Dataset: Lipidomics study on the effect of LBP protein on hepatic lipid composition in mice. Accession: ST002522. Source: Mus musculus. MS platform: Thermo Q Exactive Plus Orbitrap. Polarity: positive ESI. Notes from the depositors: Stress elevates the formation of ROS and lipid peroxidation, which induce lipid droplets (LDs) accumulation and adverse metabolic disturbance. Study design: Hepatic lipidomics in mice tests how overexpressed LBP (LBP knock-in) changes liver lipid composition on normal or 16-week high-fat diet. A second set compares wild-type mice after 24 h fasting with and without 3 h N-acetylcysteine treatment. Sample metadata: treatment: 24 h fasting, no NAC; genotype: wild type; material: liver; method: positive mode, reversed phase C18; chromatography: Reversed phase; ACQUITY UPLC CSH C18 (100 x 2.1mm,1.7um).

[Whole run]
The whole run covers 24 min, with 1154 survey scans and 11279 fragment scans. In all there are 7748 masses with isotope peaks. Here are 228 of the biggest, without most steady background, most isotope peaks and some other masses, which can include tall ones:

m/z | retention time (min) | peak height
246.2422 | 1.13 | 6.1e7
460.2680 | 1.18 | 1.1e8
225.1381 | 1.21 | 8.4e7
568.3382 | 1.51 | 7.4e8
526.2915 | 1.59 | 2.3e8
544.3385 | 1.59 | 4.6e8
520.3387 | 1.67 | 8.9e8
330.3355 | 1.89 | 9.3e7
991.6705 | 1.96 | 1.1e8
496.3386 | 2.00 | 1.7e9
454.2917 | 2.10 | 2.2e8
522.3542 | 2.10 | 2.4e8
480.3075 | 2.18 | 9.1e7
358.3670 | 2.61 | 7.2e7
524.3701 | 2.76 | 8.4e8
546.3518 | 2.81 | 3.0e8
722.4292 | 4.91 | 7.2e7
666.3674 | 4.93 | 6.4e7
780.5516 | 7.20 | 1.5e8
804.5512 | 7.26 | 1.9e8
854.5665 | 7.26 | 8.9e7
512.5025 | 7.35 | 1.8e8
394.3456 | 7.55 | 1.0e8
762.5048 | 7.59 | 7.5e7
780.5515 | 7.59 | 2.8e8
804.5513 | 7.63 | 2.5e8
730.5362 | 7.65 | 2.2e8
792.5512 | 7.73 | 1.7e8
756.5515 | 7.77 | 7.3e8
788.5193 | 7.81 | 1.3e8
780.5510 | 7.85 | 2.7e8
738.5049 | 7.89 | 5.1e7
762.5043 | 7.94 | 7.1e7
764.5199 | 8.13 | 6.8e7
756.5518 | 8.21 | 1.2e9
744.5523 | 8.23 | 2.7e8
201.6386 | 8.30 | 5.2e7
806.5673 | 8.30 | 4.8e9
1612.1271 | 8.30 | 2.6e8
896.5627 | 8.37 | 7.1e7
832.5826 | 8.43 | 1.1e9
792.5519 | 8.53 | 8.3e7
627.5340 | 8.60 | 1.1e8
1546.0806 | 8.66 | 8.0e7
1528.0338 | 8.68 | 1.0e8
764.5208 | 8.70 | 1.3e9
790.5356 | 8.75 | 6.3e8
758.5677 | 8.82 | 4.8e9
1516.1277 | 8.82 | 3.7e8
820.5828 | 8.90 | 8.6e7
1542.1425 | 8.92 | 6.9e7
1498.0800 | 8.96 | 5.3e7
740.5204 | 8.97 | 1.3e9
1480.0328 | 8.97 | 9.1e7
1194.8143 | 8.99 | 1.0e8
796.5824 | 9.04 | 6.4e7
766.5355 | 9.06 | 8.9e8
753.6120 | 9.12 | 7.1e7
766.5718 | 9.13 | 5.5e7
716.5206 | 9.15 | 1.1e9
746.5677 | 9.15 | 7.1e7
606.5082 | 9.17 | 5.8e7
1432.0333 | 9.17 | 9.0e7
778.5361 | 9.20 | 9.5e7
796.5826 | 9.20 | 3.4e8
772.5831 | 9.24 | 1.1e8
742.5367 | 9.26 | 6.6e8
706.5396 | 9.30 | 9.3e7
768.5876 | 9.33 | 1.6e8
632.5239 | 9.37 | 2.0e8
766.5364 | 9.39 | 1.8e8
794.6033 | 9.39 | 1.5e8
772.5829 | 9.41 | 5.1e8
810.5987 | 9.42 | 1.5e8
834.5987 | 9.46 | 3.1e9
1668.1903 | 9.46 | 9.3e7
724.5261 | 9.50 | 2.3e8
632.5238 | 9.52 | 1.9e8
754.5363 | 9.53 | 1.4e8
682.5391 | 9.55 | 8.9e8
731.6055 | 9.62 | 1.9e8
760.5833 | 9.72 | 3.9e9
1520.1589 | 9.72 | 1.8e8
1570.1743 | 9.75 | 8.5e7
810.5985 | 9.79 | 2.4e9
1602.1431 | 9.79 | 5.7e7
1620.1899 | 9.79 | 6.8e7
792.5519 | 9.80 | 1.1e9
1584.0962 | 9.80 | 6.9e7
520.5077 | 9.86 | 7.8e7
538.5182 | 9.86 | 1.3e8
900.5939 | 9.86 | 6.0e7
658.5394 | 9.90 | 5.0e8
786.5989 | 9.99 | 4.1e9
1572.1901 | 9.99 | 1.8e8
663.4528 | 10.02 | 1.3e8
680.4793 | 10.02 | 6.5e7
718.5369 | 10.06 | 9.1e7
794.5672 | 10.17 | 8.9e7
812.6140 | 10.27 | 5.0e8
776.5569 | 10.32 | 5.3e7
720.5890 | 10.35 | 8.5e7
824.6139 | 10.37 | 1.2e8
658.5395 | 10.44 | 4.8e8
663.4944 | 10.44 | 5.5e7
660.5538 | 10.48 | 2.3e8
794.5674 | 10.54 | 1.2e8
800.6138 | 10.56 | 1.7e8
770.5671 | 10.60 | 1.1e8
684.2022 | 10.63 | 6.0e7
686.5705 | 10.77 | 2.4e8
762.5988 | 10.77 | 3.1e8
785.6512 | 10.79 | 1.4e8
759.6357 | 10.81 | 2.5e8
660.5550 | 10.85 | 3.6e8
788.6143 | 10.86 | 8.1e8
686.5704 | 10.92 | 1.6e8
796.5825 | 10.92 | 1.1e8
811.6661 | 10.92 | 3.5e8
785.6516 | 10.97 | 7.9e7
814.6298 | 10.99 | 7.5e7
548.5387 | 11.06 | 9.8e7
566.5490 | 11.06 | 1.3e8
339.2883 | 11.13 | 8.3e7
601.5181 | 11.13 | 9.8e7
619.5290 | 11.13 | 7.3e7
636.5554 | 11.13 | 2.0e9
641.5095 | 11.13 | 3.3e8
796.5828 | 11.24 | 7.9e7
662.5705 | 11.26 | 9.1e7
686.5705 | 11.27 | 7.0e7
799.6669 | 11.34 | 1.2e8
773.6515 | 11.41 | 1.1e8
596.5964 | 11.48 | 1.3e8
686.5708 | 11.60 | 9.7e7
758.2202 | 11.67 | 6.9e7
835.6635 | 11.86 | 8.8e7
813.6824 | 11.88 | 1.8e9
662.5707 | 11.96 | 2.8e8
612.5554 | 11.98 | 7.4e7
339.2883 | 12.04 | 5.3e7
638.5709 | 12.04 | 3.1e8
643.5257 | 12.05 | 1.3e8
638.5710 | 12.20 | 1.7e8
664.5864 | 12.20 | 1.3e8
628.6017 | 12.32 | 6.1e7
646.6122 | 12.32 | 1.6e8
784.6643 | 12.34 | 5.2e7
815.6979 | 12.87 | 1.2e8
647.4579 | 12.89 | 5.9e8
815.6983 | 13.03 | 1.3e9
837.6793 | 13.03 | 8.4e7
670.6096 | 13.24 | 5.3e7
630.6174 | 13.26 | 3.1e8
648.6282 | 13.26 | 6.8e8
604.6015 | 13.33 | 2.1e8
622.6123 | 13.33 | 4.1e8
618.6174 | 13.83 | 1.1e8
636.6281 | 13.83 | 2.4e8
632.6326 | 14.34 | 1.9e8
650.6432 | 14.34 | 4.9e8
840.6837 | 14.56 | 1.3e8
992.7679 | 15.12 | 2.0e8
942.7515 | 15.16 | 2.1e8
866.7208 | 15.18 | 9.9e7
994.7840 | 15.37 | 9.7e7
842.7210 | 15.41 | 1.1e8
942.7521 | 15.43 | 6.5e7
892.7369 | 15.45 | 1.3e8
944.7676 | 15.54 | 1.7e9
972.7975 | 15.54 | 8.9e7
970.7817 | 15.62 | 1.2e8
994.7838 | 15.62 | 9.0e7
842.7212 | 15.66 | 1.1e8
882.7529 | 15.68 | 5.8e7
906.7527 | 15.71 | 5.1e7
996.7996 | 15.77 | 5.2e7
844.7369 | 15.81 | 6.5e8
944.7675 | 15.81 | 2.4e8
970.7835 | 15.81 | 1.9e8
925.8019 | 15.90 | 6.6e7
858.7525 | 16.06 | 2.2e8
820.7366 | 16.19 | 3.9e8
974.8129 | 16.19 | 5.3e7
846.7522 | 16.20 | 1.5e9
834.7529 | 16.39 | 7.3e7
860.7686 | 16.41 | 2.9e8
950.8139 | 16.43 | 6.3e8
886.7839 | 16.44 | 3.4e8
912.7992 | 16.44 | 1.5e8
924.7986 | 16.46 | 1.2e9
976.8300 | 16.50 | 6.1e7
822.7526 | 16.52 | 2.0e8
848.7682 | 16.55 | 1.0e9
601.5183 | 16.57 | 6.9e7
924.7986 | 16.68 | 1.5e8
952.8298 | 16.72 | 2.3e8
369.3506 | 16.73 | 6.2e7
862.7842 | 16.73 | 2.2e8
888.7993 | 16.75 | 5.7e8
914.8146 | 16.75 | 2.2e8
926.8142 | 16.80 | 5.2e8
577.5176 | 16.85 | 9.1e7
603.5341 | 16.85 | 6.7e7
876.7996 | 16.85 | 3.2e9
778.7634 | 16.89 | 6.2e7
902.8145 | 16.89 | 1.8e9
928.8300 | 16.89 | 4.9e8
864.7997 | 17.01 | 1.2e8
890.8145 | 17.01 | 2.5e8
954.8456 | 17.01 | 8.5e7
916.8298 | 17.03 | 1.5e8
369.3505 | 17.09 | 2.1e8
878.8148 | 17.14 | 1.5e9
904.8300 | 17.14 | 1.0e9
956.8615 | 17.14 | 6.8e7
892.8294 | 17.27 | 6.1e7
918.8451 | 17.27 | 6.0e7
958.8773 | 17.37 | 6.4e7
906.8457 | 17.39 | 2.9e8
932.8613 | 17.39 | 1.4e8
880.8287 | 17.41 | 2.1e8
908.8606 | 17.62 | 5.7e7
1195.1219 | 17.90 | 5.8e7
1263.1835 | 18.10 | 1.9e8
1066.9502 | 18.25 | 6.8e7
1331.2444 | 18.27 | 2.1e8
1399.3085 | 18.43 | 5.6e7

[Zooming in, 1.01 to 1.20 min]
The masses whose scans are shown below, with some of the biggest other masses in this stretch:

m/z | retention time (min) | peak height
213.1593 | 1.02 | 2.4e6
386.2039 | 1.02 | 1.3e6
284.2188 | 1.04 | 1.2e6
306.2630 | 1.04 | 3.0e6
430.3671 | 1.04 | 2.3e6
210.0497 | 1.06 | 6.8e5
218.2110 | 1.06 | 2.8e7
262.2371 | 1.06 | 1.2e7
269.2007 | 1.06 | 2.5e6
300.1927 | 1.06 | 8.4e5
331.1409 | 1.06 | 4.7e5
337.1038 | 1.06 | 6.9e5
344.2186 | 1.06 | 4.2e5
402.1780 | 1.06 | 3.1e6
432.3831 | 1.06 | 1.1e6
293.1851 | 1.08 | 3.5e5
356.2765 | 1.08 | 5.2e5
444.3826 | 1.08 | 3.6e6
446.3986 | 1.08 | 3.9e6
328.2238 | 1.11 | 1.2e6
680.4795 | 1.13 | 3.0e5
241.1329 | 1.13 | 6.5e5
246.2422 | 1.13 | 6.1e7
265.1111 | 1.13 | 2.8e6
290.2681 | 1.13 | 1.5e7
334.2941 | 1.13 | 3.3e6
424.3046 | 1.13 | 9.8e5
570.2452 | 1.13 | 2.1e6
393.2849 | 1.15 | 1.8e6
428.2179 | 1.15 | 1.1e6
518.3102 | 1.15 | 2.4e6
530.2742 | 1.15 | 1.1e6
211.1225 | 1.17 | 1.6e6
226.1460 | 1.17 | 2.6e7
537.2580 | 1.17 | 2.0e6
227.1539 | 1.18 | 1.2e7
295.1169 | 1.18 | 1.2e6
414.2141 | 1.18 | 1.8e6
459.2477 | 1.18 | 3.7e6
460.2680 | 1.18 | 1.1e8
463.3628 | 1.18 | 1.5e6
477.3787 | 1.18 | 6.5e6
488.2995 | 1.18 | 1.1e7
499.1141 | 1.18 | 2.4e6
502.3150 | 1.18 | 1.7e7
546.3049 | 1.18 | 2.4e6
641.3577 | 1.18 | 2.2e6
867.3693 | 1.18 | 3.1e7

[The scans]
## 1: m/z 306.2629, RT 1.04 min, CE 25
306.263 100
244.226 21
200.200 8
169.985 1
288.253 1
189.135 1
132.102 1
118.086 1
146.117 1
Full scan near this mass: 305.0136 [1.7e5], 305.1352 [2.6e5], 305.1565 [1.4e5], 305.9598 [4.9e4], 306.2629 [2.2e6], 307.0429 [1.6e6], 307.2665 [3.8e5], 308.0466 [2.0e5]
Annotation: [M+H]+ of C16H35NO4; best candidate, uncertain: 2-[2-[2-(2-hydroxyethoxy)ethyl-octylamino]ethoxy]ethanol, CCCCCCCCN(CCOCCO)CCOCCO. Estimated probability 0.66.
Peak assignments:
  m/z 200.200 C12H26NO+
  m/z 244.226 C14H30NO2+
  m/z 288.253 C16H34NO3+
  m/z 306.263 precursor
Possible structures for C16H35NO4 [M+H]+ (probability):
  2-[2-[2-(2-hydroxyethoxy)ethyl-octylamino]ethoxy]ethanol, CCCCCCCCN(CCOCCO)CCOCCO (66%)
  something else (34%)

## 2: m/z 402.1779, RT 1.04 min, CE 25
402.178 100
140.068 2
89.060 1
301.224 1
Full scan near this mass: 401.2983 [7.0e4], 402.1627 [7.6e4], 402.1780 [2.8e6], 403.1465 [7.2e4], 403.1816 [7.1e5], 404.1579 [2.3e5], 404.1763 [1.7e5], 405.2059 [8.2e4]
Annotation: C19H29KN3O4+; most likely C19H29N3O4 as [M+K]+. No structure assigned. Estimated probability 0.92. Likely class: Polypeptides. This ion alone may not settle the call.

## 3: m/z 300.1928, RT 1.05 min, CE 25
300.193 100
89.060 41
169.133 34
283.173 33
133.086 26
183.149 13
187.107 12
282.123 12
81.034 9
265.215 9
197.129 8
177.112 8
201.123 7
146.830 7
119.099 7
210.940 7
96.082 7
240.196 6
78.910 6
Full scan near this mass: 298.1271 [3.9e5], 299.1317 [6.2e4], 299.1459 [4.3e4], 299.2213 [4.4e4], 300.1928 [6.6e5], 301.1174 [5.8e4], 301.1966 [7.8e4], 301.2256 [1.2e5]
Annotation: Ion formula probably C14H26N3O4+. This scan alone may not settle the call. Estimated probability 0.66.
Peak assignments:
  m/z 81.034 C5H5O+
  m/z 169.133 C9H17N2O+
  m/z 183.149 C10H19N2O+
  m/z 187.107 C8H15N2O3+
  m/z 197.129 C10H17N2O2+
  m/z 201.123 C9H17N2O3+
  m/z 300.193 precursor

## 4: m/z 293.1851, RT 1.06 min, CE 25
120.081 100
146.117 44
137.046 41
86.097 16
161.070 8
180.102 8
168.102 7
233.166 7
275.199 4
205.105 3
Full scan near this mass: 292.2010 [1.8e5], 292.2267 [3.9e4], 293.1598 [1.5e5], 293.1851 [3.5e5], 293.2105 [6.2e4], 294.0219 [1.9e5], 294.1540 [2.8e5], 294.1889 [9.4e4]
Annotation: C16H25N2O3+; most likely C16H24N2O3 as [M+H]+. No structure assigned. Estimated probability 0.95. Likely class: Carboxylic acids and derivatives.
Peak assignments:
  m/z 86.097 C5H12N+
  m/z 120.081 C8H10N+
  m/z 146.117 C7H16NO2+
  m/z 168.102 C9H14NO2+
  m/z 180.102 C10H14NO2+
  m/z 233.166 C14H21N2O+
Possible structures for C16H24N2O3 [M+H]+ (probability):
  COC(=O)C(CC(C)C)NC(=O)C(N)Cc1ccccc1 (46%)
  COC(=O)C(Cc1ccccc1)NC(=O)C(N)CC(C)C (7%)
  CCC(C)C(NC(=O)C(N)Cc1ccccc1)C(=O)OC (in silico) (3%)
  something else (44%)

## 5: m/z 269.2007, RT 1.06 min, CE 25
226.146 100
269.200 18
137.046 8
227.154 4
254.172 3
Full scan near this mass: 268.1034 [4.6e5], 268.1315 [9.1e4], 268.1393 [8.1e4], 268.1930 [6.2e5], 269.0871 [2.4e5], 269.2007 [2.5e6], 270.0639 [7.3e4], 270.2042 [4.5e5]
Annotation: [M+H]+ of C18H24N2; best candidate, uncertain: N-propan-2-yl-4-[4-(propan-2-ylamino)phenyl]aniline, CC(C)Nc1ccc(-c2ccc(NC(C)C)cc2)cc1. Estimated probability 0.57.
Peak assignments:
  m/z 226.146 C15H18N2+•
  m/z 269.200 precursor
Possible structures for C18H24N2 [M+H]+ (probability):
  N-propan-2-yl-4-[4-(propan-2-ylamino)phenyl]aniline, CC(C)Nc1ccc(-c2ccc(NC(C)C)cc2)cc1 (57%)
  something else (43%)

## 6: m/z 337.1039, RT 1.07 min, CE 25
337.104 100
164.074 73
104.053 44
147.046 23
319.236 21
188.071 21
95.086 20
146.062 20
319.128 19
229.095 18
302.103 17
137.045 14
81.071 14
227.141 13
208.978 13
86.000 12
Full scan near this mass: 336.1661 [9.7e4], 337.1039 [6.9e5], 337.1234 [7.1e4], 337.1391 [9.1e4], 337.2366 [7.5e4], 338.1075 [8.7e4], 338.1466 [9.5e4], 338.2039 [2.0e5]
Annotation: Ion formula probably C18H18NaO5+. This spectrum alone may not be enough to confirm it. Some main peaks are unassigned, so the spectrum may be mixed.

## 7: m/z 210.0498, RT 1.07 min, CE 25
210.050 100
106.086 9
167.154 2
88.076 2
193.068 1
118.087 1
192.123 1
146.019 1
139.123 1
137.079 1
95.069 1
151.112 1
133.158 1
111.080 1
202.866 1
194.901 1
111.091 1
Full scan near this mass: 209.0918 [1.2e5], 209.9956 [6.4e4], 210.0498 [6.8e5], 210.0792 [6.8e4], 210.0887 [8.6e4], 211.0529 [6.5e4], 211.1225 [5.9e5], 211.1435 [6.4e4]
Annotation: Unknown.

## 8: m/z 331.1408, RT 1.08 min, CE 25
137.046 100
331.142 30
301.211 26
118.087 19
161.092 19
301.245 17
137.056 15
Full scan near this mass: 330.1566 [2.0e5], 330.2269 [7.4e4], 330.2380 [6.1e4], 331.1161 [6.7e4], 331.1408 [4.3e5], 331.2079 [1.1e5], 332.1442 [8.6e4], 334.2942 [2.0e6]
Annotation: Comes out with scan 4, and together they fit one molecule, C16H24N2O3, as [M+H]+ there and [M+K]+ here. That would make the ion C16H24KN2O3+.

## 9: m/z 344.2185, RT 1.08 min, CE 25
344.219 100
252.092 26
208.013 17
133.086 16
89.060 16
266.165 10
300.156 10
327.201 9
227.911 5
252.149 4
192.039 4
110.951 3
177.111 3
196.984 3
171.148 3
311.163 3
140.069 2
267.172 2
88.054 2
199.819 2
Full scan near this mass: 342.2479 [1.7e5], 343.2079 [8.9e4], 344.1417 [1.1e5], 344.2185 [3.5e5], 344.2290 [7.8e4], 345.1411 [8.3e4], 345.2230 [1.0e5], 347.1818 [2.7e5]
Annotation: Comes out with scan 1, and together they fit one molecule, C16H35NO4, as [M+H]+ there and [M+K]+ here. So this ion is probably C16H35KNO4+.

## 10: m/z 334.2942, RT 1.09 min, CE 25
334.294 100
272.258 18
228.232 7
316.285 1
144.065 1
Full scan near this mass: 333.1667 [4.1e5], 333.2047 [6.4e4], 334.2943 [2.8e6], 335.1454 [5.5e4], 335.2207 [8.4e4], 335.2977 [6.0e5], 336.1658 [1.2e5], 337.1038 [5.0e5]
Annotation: C18H40NO4+; most likely C18H39NO4 as [M+H]+. No structure assigned. Estimated probability 0.94.
Peak assignments:
  m/z 228.232 C14H30NO+
  m/z 272.258 C16H34NO2+
  m/z 316.285 C18H38NO3+
  m/z 334.294 precursor
Possible structures for C18H39NO4 [M+H]+ (probability):
  2-[2-[decyl-[2-(2-hydroxyethoxy)ethyl]amino]ethoxy]ethanol, CCCCCCCCCCN(CCOCCO)CCOCCO (45%)
  OCCCCCCCCCCCCN(CCO)CCOCCO (in silico) (5%)
  something else (50%)

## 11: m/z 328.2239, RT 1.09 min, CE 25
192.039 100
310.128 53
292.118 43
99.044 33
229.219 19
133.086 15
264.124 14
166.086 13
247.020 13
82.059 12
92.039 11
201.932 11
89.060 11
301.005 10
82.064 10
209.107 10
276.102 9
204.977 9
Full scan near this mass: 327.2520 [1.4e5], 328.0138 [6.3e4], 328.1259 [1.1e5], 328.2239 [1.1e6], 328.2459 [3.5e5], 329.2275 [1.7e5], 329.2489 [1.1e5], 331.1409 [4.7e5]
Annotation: The ion is C16H35KNO3+. This ion alone may not settle the call.

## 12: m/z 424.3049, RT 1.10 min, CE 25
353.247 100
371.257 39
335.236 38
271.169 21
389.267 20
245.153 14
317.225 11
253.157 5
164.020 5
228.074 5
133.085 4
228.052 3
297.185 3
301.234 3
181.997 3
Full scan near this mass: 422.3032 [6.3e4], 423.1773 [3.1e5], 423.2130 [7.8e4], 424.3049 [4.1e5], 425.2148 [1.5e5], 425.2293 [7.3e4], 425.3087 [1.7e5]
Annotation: Likely 7-Ketodeoxycholic acid, CC(CCC(=O)O)C1CCC2C3C(=O)CC4CC(O)CCC4(C)C3CC(O)C12C or a close isomer (C24H38O5, [M+NH4]+). Estimated probability 0.81.
Peak assignments:
  m/z 335.236 C24H31O+
  m/z 353.247 C24H33O2+
  m/z 371.257 C24H35O3+
Possible structures for C24H38O5 [M+NH4]+ (probability):
  7-Ketodeoxycholic acid, CC(CCC(=O)O)C1CCC2C3C(=O)CC4CC(O)CCC4(C)C3CC(O)C12C (45%)
  something else (55%)

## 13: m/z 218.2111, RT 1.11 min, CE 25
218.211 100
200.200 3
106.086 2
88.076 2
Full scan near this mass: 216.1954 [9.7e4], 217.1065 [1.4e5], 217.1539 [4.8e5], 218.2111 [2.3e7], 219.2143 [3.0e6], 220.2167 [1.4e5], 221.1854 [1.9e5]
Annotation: The ion is C12H28NO2+. Estimated probability 1.00.
Peak assignments:
  m/z 200.200 C12H26NO+
  m/z 218.211 precursor

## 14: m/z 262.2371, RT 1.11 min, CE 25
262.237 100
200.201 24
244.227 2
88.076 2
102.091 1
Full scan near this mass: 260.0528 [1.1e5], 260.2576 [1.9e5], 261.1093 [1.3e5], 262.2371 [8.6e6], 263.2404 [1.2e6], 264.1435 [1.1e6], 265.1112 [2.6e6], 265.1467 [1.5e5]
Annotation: [M+H]+ of C14H31NO3; best candidate, uncertain: 2-[2-(2-hydroxyethoxy)ethyl-octylamino]ethanol, CCCCCCCCN(CCO)CCOCCO. Estimated probability 0.69. Likely class: Organonitrogen compounds.
Peak assignments:
  m/z 88.076 C4H10NO+
  m/z 200.201 C12H26NO+
  m/z 244.227 C14H30NO2+
  m/z 262.237 precursor
Possible structures for C14H31NO3 [M+H]+ (probability):
  2-[2-(2-hydroxyethoxy)ethyl-octylamino]ethanol, CCCCCCCCN(CCO)CCOCCO (69%)
  something else (31%)

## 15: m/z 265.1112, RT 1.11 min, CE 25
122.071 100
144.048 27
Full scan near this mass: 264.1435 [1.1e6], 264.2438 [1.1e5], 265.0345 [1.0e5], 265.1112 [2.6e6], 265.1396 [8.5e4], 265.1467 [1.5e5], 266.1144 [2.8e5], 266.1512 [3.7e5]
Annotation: The ion is C12H17N4OS+. Estimated probability 1.00. Likely class: Diazines.
Peak assignments:
  m/z 122.071 C6H8N3+
  m/z 144.048 C6H10NOS+

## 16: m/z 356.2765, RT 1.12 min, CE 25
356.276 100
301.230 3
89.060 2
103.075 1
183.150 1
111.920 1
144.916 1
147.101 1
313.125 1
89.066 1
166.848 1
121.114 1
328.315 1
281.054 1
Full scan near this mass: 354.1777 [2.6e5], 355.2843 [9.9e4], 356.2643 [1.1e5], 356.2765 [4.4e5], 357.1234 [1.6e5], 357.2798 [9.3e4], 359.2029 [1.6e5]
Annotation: Appears at about the same time as scan 10, and the two masses fit one molecule, C18H39NO4, as [M+H]+ there and [M+Na]+ here. The ion is then C18H39NNaO4+.

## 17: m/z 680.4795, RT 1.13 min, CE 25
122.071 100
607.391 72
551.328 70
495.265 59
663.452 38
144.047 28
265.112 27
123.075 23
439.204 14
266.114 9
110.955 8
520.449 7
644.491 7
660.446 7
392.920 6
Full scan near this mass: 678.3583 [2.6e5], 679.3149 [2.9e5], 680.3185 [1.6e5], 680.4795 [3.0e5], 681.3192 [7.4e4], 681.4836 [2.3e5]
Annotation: Ion formula probably C42H67NO4P+. Estimated probability 0.66.
Peak assignments:
  m/z 439.204 C26H32O4P+
  m/z 495.265 C30H40O4P+
  m/z 551.328 C34H48O4P+
  m/z 607.391 C38H56O4P+
  m/z 663.452 C42H64O4P+

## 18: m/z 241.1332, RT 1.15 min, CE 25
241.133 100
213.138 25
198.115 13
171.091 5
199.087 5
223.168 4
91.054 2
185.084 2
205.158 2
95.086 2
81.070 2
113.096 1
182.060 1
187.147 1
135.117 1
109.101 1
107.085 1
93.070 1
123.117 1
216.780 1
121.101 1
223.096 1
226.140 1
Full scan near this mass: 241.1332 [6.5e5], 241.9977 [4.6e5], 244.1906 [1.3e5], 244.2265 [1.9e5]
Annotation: The ion is C15H17N2O+. Estimated probability 0.96.
Peak assignments:
  m/z 81.070 C6H9+
  m/z 91.054 C7H7+
  m/z 93.070 C7H9+
  m/z 95.086 C7H11+
  m/z 107.085 C8H11+
  m/z 109.101 C8H13+
  m/z 113.096 C7H13O+
  m/z 121.101 C9H13+
  m/z 171.091 C11H11N2+
  m/z 182.060 C12H8NO+
  m/z 198.115 C13H14N2+•
  m/z 199.087 C12H11N2O+
  m/z 213.138 C14H17N2+
  m/z 241.133 precursor

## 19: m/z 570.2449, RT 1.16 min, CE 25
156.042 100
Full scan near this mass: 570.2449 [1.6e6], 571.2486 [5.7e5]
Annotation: Tentative formulas, best first: C27H41NO10P+, score 0.40; C32H37NNaO7+, score 0.16.

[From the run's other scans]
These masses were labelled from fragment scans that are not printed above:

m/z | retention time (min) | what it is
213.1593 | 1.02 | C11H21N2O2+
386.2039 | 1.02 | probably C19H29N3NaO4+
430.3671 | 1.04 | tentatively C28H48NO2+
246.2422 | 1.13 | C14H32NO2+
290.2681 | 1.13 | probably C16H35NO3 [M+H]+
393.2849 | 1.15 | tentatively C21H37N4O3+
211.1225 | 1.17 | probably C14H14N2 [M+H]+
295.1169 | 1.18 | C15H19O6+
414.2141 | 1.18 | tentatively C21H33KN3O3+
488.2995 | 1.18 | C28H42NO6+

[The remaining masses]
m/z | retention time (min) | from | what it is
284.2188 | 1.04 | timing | probably [M+Na]+ of the molecule that gives 262.2371 (C14H31NO3), usually a lab contaminant
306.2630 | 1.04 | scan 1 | tentatively 2-[2-[2-(2-hydroxyethoxy)ethyl-octylamino]ethoxy]ethanol, C16H35NO4 [M+H]+, usually a lab contaminant
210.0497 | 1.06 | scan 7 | unknown
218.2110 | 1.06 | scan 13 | C12H28NO2+
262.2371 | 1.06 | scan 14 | tentatively 2-[2-(2-hydroxyethoxy)ethyl-octylamino]ethanol, C14H31NO3 [M+H]+, usually a lab contaminant
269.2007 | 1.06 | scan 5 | tentatively N-propan-2-yl-4-[4-(propan-2-ylamino)phenyl]aniline, C18H24N2 [M+H]+
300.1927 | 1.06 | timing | probably [M+K]+ of the molecule that gives 262.2371 (C14H31NO3), usually a lab contaminant
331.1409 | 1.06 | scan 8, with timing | probably [M+K]+ of the molecule that gives 293.1851 (C16H24N2O3)
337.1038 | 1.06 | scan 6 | tentatively C18H18NaO5+ (the spectrum may be mixed)
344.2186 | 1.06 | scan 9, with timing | probably [M+K]+ of the molecule that gives 306.2630 (C16H35NO4), usually a lab contaminant
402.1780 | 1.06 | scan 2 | probably C19H29N3O4 [M+K]+
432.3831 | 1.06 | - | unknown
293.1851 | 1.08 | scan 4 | probably C16H24N2O3 [M+H]+
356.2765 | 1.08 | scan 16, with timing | probably [M+Na]+ of the molecule that gives 334.2941 (C18H39NO4)
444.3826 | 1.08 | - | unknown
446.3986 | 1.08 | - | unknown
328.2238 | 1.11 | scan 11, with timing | probably [M+K]+ of the molecule that gives 290.2681 (C16H35NO3)
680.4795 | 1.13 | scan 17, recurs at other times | tentatively C42H67NO4P+ (perhaps background, or a peak's tail)
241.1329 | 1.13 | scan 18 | C15H17N2O+
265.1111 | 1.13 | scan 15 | C12H17N4OS+
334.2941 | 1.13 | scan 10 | probably C18H39NO4 [M+H]+
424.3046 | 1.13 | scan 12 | likely 7-Ketodeoxycholic acid or an isomer, C24H38O5 [M+NH4]+
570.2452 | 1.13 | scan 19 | unknown
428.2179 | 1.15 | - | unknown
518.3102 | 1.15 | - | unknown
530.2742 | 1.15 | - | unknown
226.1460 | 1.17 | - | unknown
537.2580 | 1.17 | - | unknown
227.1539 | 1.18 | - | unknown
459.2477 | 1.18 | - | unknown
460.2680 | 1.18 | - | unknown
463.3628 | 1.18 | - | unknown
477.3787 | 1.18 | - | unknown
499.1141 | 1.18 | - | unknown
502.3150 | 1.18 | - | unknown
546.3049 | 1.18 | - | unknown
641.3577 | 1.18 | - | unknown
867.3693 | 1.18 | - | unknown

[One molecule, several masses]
- At 1.04 min, 2 masses probably come from one molecule, tentatively 2-[2-[2-(2-hydroxyethoxy)ethyl-octylamino]ethoxy]ethanol (C16H35NO4), usually a lab contaminant: 306.2630 [M+H]+ and 344.2186 [M+K]+.
- At 1.06 min, 3 masses probably come from one molecule, tentatively 2-[2-(2-hydroxyethoxy)ethyl-octylamino]ethanol (C14H31NO3), usually a lab contaminant: 262.2371 [M+H]+, 284.2188 [M+Na]+ and 300.1927 [M+K]+.
- At 1.08 min, 2 masses probably come from one molecule, C16H24N2O3: 293.1851 [M+H]+ and 331.1409 [M+K]+.
- At 1.13 min, 2 masses probably come from one molecule, C18H39NO4: 334.2941 [M+H]+ and 356.2765 [M+Na]+.
- At 1.13 min, 2 masses probably come from one molecule, C16H35NO3: 290.2681 [M+H]+ and 328.2238 [M+K]+.